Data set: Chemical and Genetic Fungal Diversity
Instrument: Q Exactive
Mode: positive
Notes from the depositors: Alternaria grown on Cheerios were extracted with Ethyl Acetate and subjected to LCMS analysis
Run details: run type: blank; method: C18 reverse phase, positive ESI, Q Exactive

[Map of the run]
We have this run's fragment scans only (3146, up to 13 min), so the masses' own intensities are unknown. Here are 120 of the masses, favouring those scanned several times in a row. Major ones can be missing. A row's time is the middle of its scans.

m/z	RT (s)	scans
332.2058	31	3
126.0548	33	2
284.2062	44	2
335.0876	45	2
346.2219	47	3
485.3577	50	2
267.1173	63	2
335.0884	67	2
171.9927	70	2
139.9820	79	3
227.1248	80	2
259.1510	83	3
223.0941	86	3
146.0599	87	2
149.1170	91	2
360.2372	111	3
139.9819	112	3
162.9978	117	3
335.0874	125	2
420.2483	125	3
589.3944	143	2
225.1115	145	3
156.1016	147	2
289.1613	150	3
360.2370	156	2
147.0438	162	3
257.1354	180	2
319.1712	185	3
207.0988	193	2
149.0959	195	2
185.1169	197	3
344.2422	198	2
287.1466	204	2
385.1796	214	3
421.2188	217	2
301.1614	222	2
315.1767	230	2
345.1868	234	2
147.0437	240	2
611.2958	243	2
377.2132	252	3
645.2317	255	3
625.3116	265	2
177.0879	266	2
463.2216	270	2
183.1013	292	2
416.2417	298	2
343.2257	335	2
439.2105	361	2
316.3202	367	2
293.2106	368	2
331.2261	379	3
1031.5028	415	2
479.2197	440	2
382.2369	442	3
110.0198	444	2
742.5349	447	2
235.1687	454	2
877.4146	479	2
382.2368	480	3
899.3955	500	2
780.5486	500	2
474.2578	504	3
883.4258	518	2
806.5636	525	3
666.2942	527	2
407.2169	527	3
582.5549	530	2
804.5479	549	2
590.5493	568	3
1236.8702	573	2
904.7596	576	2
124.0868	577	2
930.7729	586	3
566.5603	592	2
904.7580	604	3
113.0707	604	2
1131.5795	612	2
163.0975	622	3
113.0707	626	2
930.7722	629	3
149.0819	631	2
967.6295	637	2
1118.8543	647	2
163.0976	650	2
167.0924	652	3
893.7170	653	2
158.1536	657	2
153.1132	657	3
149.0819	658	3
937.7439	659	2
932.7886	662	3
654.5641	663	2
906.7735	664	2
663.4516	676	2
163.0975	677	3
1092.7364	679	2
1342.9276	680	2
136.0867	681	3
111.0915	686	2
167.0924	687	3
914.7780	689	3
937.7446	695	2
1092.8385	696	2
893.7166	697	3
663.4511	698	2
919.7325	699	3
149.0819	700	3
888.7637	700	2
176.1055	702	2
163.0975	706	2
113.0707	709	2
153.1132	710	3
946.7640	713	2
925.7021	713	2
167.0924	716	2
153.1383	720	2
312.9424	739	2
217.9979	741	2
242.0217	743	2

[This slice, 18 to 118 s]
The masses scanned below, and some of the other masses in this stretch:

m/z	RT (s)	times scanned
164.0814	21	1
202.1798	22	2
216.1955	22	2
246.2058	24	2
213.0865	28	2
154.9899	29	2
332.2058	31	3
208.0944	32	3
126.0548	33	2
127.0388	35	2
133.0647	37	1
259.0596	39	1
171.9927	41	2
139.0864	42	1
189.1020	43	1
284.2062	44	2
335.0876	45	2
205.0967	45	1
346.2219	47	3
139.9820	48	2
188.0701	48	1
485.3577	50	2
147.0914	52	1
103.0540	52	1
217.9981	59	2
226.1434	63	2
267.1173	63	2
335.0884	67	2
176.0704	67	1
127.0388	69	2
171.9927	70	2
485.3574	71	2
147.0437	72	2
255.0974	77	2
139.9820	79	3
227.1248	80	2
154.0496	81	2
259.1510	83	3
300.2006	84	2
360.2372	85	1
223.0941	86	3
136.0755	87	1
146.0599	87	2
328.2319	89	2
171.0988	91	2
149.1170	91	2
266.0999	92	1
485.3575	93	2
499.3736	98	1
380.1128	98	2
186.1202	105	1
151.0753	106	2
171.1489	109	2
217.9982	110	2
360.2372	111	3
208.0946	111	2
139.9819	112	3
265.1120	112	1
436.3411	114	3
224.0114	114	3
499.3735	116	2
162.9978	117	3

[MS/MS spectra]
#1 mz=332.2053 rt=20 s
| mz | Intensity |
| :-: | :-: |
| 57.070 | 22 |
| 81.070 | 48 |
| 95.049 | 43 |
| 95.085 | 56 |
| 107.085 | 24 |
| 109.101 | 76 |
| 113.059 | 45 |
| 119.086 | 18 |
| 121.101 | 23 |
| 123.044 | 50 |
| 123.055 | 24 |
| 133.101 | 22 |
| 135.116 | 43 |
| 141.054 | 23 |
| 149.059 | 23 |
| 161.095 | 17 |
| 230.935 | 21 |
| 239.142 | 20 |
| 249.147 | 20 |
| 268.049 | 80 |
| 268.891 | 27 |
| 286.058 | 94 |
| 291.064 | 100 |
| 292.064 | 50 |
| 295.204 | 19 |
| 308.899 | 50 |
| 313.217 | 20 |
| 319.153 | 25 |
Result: Ion formula probably C16H30NO6+. A better scan would help confirm this.

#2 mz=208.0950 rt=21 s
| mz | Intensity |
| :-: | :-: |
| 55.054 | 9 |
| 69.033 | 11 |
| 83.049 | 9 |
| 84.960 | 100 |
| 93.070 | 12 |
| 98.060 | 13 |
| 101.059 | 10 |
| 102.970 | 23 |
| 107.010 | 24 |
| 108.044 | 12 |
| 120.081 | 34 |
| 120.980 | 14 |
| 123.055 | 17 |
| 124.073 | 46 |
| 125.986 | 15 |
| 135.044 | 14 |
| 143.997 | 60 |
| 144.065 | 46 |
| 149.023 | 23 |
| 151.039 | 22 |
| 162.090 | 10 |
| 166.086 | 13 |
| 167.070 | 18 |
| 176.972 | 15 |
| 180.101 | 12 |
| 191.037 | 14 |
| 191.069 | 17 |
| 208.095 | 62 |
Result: Losses from the precursor: NH3 to 191.069, CO to 180.101. Low-mass fragments fit 144.065 C6H10NO3+, 120.081 C8H10N+, 108.044 C6H6NO+, 101.059 C5H9O2+, 98.060 C5H8NO+, 93.070 C7H9+, 83.049 C5H7O+, 69.033 C4H5O+, 55.054 C4H7+.

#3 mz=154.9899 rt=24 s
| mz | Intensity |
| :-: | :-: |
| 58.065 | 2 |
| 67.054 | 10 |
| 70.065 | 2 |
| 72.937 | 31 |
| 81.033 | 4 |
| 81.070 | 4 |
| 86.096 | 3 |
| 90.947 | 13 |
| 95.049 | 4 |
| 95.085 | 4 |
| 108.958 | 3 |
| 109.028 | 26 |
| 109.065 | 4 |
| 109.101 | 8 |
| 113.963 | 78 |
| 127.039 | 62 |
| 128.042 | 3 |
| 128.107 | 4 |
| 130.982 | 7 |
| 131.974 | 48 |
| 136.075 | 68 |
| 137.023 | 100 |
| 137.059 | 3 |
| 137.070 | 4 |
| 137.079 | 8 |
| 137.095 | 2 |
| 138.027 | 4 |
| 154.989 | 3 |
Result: Probably not a sample metabolite as such: iron adduct ion, FeC4H7N2O+. Confidence 0.93.

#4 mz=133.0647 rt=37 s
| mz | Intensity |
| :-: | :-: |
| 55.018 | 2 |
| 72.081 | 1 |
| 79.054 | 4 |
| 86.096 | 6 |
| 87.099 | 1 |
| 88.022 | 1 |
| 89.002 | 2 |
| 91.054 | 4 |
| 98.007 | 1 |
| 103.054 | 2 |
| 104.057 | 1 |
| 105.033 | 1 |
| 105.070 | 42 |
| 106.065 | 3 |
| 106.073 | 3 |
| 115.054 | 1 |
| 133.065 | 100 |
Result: Losses from the precursor: CO to 105.070. Low-mass fragments fit 105.070 C8H9+, 91.054 C7H7+, 86.096 C5H12N+, 79.054 C6H7+.

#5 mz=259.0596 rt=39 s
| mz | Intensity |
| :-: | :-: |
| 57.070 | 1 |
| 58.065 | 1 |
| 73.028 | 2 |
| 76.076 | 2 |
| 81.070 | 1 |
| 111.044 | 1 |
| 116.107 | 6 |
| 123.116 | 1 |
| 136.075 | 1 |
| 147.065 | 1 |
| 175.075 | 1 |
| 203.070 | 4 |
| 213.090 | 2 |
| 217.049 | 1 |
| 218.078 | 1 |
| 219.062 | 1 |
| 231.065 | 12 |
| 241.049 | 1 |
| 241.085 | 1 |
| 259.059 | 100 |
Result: Ion formula C14H11O5+; adduct and structure open. Confidence 0.93.
Peak formulas, by exact mass: m/z 73.028 C3H5O2+ (C11H6O3 lost); m/z 111.044 C6H7O2+ (C8H4O3 lost); m/z 175.075 C11H11O2+ (C3O3 lost); m/z 203.070 C12H11O3+ (C2O2 lost); m/z 217.049 C12H9O4+ (C2H2O lost); m/z 231.065 C13H11O4+ (CO lost); m/z 241.049 C14H9O4+ (H2O lost); m/z 259.059 C14H11O5+ (precursor)

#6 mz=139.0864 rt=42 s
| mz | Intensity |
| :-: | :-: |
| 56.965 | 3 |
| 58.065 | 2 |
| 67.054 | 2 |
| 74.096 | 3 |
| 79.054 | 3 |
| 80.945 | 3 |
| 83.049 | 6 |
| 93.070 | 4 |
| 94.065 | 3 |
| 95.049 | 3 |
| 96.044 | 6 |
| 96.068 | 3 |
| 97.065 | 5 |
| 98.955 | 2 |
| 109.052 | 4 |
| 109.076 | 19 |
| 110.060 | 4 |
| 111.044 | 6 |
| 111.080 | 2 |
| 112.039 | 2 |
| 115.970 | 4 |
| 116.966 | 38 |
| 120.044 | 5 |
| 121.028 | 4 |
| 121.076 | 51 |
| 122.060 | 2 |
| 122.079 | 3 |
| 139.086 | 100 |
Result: Ion formula C7H11N2O+; adduct and structure open. Confidence 0.95.
Peak formulas, by exact mass: m/z 67.054 C5H7+ (C2H4N2O lost); m/z 79.054 C6H7+ (CH4N2O lost); m/z 83.049 C5H7O+ (C2H4N2 lost); m/z 94.065 C6H8N+ (CH3NO lost); m/z 95.049 C6H7O+ (CH4N2 lost); m/z 96.044 C5H6NO+ (C2H5N lost); m/z 97.065 C6H9O+ (CH2N2 lost); m/z 109.076 C6H9N2+ (CH2O lost); m/z 110.060 C6H8NO+ (CH3N lost); m/z 121.076 C7H9N2+ (H2O lost); m/z 122.060 C7H8NO+ (NH3 lost); m/z 139.086 C7H11N2O+ (precursor)

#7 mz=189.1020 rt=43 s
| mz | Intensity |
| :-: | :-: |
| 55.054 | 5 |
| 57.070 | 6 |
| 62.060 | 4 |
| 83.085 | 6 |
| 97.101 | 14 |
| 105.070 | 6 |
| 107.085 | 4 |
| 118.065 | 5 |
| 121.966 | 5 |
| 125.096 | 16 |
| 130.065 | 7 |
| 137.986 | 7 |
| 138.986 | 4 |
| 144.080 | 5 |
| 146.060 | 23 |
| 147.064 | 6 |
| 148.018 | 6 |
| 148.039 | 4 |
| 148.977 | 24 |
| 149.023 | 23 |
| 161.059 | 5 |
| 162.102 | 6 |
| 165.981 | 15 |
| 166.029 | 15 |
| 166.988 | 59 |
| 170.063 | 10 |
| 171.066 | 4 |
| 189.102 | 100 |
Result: Ion formula probably C11H13N2O+. Another ion of the same compound would help confirm this.

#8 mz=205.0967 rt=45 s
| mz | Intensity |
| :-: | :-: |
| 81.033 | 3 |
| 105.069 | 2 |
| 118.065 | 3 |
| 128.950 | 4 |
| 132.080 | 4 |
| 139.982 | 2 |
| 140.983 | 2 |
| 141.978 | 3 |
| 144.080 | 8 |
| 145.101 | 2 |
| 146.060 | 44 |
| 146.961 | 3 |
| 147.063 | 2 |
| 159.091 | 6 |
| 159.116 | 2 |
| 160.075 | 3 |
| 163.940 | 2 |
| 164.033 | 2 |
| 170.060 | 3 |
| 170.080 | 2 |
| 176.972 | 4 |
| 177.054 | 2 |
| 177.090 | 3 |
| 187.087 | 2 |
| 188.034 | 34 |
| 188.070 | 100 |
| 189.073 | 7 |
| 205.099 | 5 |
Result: [M+H]+ of C11H12N2O2, probably Tryptophan, NC(Cc1c[nH]c2ccccc12)C(=O)O. Confidence 0.85. Likely class: Indoles and derivatives.
Peak formulas, by exact mass: m/z 144.080 C10H10N+ (CH3NO2 lost); m/z 146.060 C9H8NO+ (C2H5NO lost); m/z 159.091 C10H11N2+ tryptophan immonium; m/z 188.070 C11H10NO2+ (NH3 lost)
Chance of each structure for C11H12N2O2 [M+H]+: Tryptophan, NC(Cc1c[nH]c2ccccc12)C(=O)O 0.85; other 0.15

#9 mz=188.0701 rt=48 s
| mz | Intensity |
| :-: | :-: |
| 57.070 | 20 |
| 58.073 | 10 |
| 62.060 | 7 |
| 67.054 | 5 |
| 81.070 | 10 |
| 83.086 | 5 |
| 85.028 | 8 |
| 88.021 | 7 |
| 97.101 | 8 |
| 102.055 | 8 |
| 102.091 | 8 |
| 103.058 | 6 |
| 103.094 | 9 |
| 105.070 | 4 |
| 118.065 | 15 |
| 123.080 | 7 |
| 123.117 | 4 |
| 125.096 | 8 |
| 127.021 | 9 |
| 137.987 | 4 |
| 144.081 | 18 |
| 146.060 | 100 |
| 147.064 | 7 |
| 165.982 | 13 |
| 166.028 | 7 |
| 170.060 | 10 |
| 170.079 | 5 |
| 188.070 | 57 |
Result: Comes out with scan 8, and together they fit one molecule, C11H12N2O2, as [M+H]+ there and [M+H-NH3]+ here. So this ion is probably C11H10NO2+.
Peak formulas, by exact mass: m/z 67.054 C5H7+ (C6H3NO2 lost); m/z 85.028 C4H5O2+ (C7H5N lost); m/z 105.070 C8H9+ (C3HNO2 lost); m/z 118.065 C8H8N+ (C3H2O2 lost); m/z 144.081 C10H10N+ (CO2 lost); m/z 146.060 C9H8NO+ (C2H2O lost); m/z 170.060 C11H8NO+ (H2O lost); m/z 188.070 C11H10NO2+ (precursor)

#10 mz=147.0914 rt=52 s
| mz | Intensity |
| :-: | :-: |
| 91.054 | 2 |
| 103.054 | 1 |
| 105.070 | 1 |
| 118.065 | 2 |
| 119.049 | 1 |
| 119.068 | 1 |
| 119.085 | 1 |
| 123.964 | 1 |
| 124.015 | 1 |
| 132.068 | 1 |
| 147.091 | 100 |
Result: Ion formula C9H11N2+; adduct and structure open. Confidence 1.00.
Peak formulas, by exact mass: m/z 91.054 C7H7+ (C2H4N2 lost); m/z 103.054 C8H7+ (CH4N2 lost); m/z 105.070 C8H9+ (CH2N2 lost); m/z 118.065 C8H8N+ (CH3N lost); m/z 132.068 C8H8N2+•; m/z 147.091 C9H11N2+ (precursor)
Chance of each structure for C9H10N2 [M+H]+: Dimethylbenzimidazole, Cc1cc2nc[nH]c2cc1C 0.34; other 0.66

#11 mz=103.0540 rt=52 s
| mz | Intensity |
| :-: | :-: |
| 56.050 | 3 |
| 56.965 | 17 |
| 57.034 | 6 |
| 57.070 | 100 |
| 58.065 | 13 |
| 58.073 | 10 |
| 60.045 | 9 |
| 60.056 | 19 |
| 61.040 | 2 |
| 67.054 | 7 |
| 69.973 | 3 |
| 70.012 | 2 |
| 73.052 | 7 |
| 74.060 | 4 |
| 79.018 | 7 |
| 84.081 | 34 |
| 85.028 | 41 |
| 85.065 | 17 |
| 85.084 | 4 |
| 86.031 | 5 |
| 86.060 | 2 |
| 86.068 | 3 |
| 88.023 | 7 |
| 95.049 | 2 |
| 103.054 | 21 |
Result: No confident match or formula.

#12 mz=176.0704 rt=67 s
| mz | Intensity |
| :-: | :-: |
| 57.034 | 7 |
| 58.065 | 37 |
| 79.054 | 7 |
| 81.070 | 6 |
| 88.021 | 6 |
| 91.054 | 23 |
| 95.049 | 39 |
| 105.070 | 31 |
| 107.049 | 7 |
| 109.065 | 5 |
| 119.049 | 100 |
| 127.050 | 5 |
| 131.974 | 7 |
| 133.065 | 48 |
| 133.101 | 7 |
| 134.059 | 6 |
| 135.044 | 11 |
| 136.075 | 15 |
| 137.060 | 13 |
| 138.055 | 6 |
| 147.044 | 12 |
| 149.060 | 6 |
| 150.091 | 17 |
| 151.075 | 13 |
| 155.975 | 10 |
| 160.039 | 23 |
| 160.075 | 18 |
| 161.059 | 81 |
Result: Ion formula probably C10H10NO2+. Confidence 0.63.
Peak formulas, by exact mass: m/z 57.034 C3H5O+ (C7H5NO lost); m/z 79.054 C6H7+ (C4H3NO2 lost); m/z 91.054 C7H7+ (C3H3NO2 lost); m/z 95.049 C6H7O+ (C4H3NO lost); m/z 105.070 C8H9+ (C2HNO2 lost); m/z 107.049 C7H7O+ (C3H3NO lost); m/z 109.065 C7H9O+ (C3HNO lost); m/z 119.049 C8H7O+ (C2H3NO lost); m/z 133.065 C9H9O+ (HNCO lost); m/z 134.059 C8H8NO+ (C2H2O lost); m/z 135.044 C8H7O2+ (C2H3N lost); m/z 137.060 C8H9O2+ (C2HN lost); m/z 138.055 C7H8NO2+ (C3H2 lost); m/z 147.044 C9H7O2+ (CH3N lost); m/z 149.060 C9H9O2+ (HCN lost); m/z 160.039 C9H6NO2+ (CH4 lost)

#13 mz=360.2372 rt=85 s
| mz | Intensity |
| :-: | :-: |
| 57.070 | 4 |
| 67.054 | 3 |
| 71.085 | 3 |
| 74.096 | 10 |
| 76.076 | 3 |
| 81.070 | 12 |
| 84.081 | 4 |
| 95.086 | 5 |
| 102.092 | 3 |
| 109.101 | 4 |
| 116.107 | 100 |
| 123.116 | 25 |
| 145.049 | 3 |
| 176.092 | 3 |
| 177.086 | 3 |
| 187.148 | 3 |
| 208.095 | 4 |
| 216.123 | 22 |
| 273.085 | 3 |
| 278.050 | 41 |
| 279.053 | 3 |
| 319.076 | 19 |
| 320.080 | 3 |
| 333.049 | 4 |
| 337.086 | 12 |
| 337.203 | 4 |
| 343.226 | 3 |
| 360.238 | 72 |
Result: Likely formula C18H33NO6 ([M+H]+, ion C18H34NO6+). A better scan would help confirm this. Confidence 0.88.
Peak formulas, by exact mass: m/z 74.096 C4H12N+; m/z 81.070 C6H9+; m/z 84.081 C5H10N+; m/z 95.086 C7H11+; m/z 116.107 C6H14NO+; m/z 123.116 C9H15+; m/z 216.123 C10H18NO4+ (C8H16O2 lost); m/z 360.238 C18H34NO6+ (precursor)

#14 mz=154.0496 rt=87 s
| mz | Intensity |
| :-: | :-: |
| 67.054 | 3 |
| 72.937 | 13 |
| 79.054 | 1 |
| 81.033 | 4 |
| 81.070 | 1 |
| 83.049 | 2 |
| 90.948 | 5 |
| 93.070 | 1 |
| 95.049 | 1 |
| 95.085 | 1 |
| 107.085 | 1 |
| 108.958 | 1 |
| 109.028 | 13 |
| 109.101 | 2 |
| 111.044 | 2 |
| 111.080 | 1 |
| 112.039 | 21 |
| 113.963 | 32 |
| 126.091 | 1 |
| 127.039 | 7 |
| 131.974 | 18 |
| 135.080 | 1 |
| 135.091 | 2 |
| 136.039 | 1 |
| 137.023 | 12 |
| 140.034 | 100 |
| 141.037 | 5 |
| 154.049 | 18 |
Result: Likely formula C7H7NO3 ([M+H]+, ion C7H8NO3+). Confidence 0.96. Likely class: Pyridines and derivatives.
Peak formulas, by exact mass: m/z 109.028 C6H5O2+ (CH3NO lost); m/z 112.039 C5H6NO2+ (C2H2O lost); m/z 127.039 C6H7O3+ (HCN lost); m/z 137.023 C7H5O3+ (NH3 lost); m/z 140.034 C6H6NO3+ (CH2 lost); m/z 154.049 C7H8NO3+ (precursor)
Chance of each structure for C7H7NO3 [M+H]+: methyl 3-hydroxypyridine-2-carboxylate, COC(=O)c1ncccc1O 0.09; methyl 5-hydroxypyridine-2-carboxylate, COC(=O)c1ccc(O)cn1 0.06; methyl 4-methylidene-5-oxo-1H-pyrrole-2-carboxylate, C=C1C=C(C(=O)OC)NC1=O 0.03; other 0.82

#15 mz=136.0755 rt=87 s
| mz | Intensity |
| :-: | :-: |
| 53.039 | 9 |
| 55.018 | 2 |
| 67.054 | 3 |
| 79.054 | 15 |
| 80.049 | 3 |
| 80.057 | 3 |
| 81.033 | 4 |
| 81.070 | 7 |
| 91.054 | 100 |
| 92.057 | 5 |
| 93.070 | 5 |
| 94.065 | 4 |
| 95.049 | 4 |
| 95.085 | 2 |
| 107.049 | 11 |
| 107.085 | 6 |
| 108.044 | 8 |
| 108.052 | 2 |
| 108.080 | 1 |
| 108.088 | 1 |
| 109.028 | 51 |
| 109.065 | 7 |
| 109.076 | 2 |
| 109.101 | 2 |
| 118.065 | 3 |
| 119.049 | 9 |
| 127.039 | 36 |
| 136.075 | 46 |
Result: Ion formula C8H10NO+; adduct and structure open. Confidence 1.00.
Peak formulas, by exact mass: m/z 53.039 C4H5+ (C4H5NO lost); m/z 79.054 C6H7+ (C2H3NO lost); m/z 81.033 C5H5O+ (C3H5N lost); m/z 81.070 C6H9+ (C2HNO lost); m/z 91.054 C7H7+ (CH3NO lost); m/z 93.070 C7H9+ (HNCO lost); m/z 95.049 C6H7O+ (C2H3N lost); m/z 107.049 C7H7O+ (CH3N lost); m/z 108.044 C6H6NO+ (C2H4 lost); m/z 109.065 C7H9O+ (HCN lost); m/z 119.049 C8H7O+ (NH3 lost); m/z 136.075 C8H10NO+ (precursor)

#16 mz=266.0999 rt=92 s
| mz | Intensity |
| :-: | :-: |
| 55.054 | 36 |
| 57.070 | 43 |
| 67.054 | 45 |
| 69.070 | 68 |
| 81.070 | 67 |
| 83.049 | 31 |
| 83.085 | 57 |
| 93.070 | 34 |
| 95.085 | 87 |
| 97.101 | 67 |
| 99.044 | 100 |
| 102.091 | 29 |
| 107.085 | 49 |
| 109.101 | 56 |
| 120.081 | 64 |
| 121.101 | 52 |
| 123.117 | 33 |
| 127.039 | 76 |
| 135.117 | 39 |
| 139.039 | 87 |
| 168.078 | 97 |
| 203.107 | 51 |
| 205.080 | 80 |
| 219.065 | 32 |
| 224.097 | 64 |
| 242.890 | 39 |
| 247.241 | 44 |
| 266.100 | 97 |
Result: Low-mass fragments fit 139.039 C7H7O3+, 127.039 C6H7O3+, 121.101 C9H13+, 120.081 C8H10N+, 109.101 C8H13+, 107.085 C8H11+, 102.091 C5H12NO+, 99.044 C5H7O2+, 97.101 C7H13+, 95.085 C7H11+, 93.070 C7H9+, 83.085 C6H11+, 83.049 C5H7O+, 81.070 C6H9+, 69.070 C5H9+, 67.054 C5H7+, 57.070 C4H9+, 55.054 C4H7+.

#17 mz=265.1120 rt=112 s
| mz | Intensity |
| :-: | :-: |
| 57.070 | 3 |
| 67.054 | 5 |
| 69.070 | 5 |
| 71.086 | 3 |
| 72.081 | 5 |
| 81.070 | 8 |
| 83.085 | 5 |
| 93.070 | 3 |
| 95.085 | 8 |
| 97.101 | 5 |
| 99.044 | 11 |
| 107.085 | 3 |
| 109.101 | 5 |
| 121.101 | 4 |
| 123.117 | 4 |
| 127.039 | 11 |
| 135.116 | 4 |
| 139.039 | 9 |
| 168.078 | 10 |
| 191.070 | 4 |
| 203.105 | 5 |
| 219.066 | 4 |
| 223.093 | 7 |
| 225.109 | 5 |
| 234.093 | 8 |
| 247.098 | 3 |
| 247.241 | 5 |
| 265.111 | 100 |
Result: Low-mass fragments fit 123.117 C9H15+, 109.101 C8H13+, 107.085 C8H11+, 99.044 C5H7O2+, 97.101 C7H13+, 95.085 C7H11+, 93.070 C7H9+, 83.085 C6H11+, 81.070 C6H9+, 72.081 C4H10N+, 71.086 C5H11+, 69.070 C5H9+, 67.054 C5H7+, 57.070 C4H9+.

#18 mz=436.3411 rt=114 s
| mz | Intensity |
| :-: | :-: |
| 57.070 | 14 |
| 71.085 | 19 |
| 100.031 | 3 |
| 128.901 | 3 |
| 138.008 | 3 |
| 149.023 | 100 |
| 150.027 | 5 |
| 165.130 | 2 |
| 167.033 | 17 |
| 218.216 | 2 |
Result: Likely formula C26H42O4 ([M+NH4]+, ion C26H46NO4+). Confidence 0.92. Likely class: Benzene and substituted derivatives.
Peak formulas, by exact mass: m/z 57.070 C4H9+; m/z 71.085 C5H11+; m/z 149.023 C8H5O3+; m/z 167.033 C8H7O4+
Chance of each structure for C26H42O4 [M+NH4]+: Dinonyl phthalate, CCCCCCCCCOC(=O)c1ccccc1C(=O)OCCCCCCCCC 0.11; Octyl decyl phthalate, CCCCCCCCCCOC(=O)c1ccccc1C(=O)OCCCCCCCC 0.05; 1-O-heptyl 2-O-undecyl benzene-1,2-dicarboxylate, CCCCCCCCCCCOC(=O)c1ccccc1C(=O)OCCCCCCC 0.04; bis(2-ethylheptyl) benzene-1,2-dicarboxylate, CCCCCC(CC)COC(=O)c1ccccc1C(=O)OCC(CC)CCCCC 0.03; other 0.77

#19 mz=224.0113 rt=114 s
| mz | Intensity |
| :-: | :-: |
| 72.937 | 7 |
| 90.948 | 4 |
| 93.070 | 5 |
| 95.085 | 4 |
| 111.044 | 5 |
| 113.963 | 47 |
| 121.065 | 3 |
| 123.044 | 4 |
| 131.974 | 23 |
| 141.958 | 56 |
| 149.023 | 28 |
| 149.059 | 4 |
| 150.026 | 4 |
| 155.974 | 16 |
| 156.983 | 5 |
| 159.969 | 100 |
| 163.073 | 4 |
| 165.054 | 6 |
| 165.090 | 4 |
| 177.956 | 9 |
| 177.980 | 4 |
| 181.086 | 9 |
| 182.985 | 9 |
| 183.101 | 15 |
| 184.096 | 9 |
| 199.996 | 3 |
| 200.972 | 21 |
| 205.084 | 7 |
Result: Probably not a sample metabolite as such: iron adduct ion, FeC7H10N3O2+. Confidence 0.88.

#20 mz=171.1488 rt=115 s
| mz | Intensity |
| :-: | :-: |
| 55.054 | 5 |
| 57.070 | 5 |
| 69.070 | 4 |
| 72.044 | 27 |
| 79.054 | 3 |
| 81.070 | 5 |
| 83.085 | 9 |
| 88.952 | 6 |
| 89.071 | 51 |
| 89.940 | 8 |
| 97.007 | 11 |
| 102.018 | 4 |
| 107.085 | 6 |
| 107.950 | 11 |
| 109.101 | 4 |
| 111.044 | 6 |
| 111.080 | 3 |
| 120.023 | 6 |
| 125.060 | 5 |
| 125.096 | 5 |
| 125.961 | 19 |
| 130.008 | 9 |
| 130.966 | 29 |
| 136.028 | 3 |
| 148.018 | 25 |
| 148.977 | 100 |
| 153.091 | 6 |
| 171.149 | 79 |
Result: Ion formula probably C9H19N2O+. Much of the strong signal is not assigned to this ion.

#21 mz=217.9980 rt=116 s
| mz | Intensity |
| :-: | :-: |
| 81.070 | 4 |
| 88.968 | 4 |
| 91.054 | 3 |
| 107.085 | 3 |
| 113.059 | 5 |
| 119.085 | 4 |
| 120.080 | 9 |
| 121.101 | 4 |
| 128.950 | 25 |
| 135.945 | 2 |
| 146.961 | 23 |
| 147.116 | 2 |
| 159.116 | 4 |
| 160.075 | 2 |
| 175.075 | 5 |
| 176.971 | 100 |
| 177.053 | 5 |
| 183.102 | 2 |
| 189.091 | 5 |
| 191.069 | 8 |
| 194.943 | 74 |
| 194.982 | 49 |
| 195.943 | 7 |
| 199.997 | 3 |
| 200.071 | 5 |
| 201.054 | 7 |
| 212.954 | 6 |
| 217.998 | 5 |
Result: Probably not a sample metabolite as such: iron adduct ion, FeC5H10N2O4+. Confidence 0.85.

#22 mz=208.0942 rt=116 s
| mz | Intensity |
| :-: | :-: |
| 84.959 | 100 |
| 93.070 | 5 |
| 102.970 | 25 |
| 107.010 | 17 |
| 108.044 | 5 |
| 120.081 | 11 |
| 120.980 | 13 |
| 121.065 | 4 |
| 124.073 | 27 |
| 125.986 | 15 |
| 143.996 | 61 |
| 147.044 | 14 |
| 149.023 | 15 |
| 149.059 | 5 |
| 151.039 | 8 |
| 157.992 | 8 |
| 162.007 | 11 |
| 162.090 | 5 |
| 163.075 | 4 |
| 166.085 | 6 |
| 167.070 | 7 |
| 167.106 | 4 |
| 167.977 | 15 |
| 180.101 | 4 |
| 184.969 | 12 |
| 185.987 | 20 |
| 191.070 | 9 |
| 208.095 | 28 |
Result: Ion formula probably C9H15NNaO3+. Another ion of the same compound would help confirm this. Much of the strong signal is not assigned to this ion.

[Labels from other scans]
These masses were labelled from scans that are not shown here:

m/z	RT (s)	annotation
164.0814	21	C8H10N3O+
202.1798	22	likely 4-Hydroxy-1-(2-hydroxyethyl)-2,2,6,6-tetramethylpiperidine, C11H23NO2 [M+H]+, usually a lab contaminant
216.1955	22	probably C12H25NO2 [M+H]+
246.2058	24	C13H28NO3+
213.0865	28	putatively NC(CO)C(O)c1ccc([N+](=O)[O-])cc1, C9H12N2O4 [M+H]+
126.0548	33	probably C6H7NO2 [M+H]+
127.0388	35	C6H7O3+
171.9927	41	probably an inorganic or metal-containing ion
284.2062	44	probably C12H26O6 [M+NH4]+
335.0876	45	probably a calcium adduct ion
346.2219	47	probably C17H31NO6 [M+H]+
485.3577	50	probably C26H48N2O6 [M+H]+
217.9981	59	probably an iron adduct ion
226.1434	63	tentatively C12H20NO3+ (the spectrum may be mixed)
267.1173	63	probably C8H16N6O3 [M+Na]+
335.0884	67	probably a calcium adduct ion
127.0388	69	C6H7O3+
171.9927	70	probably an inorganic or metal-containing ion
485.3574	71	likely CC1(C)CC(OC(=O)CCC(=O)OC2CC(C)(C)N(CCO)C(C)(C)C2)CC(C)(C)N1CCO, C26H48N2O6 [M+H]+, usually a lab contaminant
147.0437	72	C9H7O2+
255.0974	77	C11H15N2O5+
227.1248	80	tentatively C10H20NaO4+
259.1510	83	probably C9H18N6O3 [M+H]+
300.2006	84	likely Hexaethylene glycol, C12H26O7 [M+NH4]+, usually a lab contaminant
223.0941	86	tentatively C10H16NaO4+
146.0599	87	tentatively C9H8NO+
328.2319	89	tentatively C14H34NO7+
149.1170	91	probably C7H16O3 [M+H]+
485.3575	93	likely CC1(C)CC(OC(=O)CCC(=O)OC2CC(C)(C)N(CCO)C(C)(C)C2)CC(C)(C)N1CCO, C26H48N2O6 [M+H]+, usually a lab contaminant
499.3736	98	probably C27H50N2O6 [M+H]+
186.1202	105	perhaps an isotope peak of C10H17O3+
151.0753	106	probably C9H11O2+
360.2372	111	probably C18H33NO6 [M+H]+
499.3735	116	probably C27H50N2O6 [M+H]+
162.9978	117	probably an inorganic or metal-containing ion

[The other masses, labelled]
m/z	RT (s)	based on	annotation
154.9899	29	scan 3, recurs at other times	probably an iron adduct ion (perhaps background, or a peak's tail)
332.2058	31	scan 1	tentatively C16H30NO6+
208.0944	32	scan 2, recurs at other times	unassigned (perhaps background, or a peak's tail)
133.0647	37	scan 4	unassigned
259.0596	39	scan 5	C14H11O5+
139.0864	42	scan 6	C7H11N2O+
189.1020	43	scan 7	tentatively C11H13N2O+
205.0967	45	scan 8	likely Tryptophan, C11H12N2O2 [M+H]+
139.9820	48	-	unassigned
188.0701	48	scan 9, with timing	probably [M+H-NH3]+ of the molecule that gives 205.0967 (likely Tryptophan)
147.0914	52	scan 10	C9H11N2+
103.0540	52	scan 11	unassigned
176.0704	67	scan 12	tentatively C10H10NO2+
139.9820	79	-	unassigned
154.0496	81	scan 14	probably C7H7NO3 [M+H]+
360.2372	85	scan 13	probably C18H33NO6 [M+H]+
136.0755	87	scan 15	C8H10NO+
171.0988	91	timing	probably [M+Na]+ of the molecule that gives 149.1170 (C7H16O3)
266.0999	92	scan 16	unassigned
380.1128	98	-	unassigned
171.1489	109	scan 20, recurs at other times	tentatively C9H19N2O+ (the spectrum may be mixed) (perhaps background, or a peak's tail)
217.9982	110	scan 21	probably an iron adduct ion
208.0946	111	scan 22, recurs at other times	tentatively C9H15NNaO3+ (the spectrum may be mixed) (perhaps background, or a peak's tail)
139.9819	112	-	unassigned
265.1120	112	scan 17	unassigned
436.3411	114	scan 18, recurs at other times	probably C26H42O4 [M+NH4]+ (perhaps background, or a peak's tail)
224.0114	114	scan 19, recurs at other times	probably an iron adduct ion (perhaps background, or a peak's tail)

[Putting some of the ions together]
- At 45 s, 2 masses probably come from one molecule, likely Tryptophan (C11H12N2O2): 205.0967 [M+H]+ and 188.0701 [M+H-NH3]+.
- At 91 s, 2 masses probably come from one molecule, C7H16O3: 149.1170 [M+H]+ and 171.0988 [M+Na]+.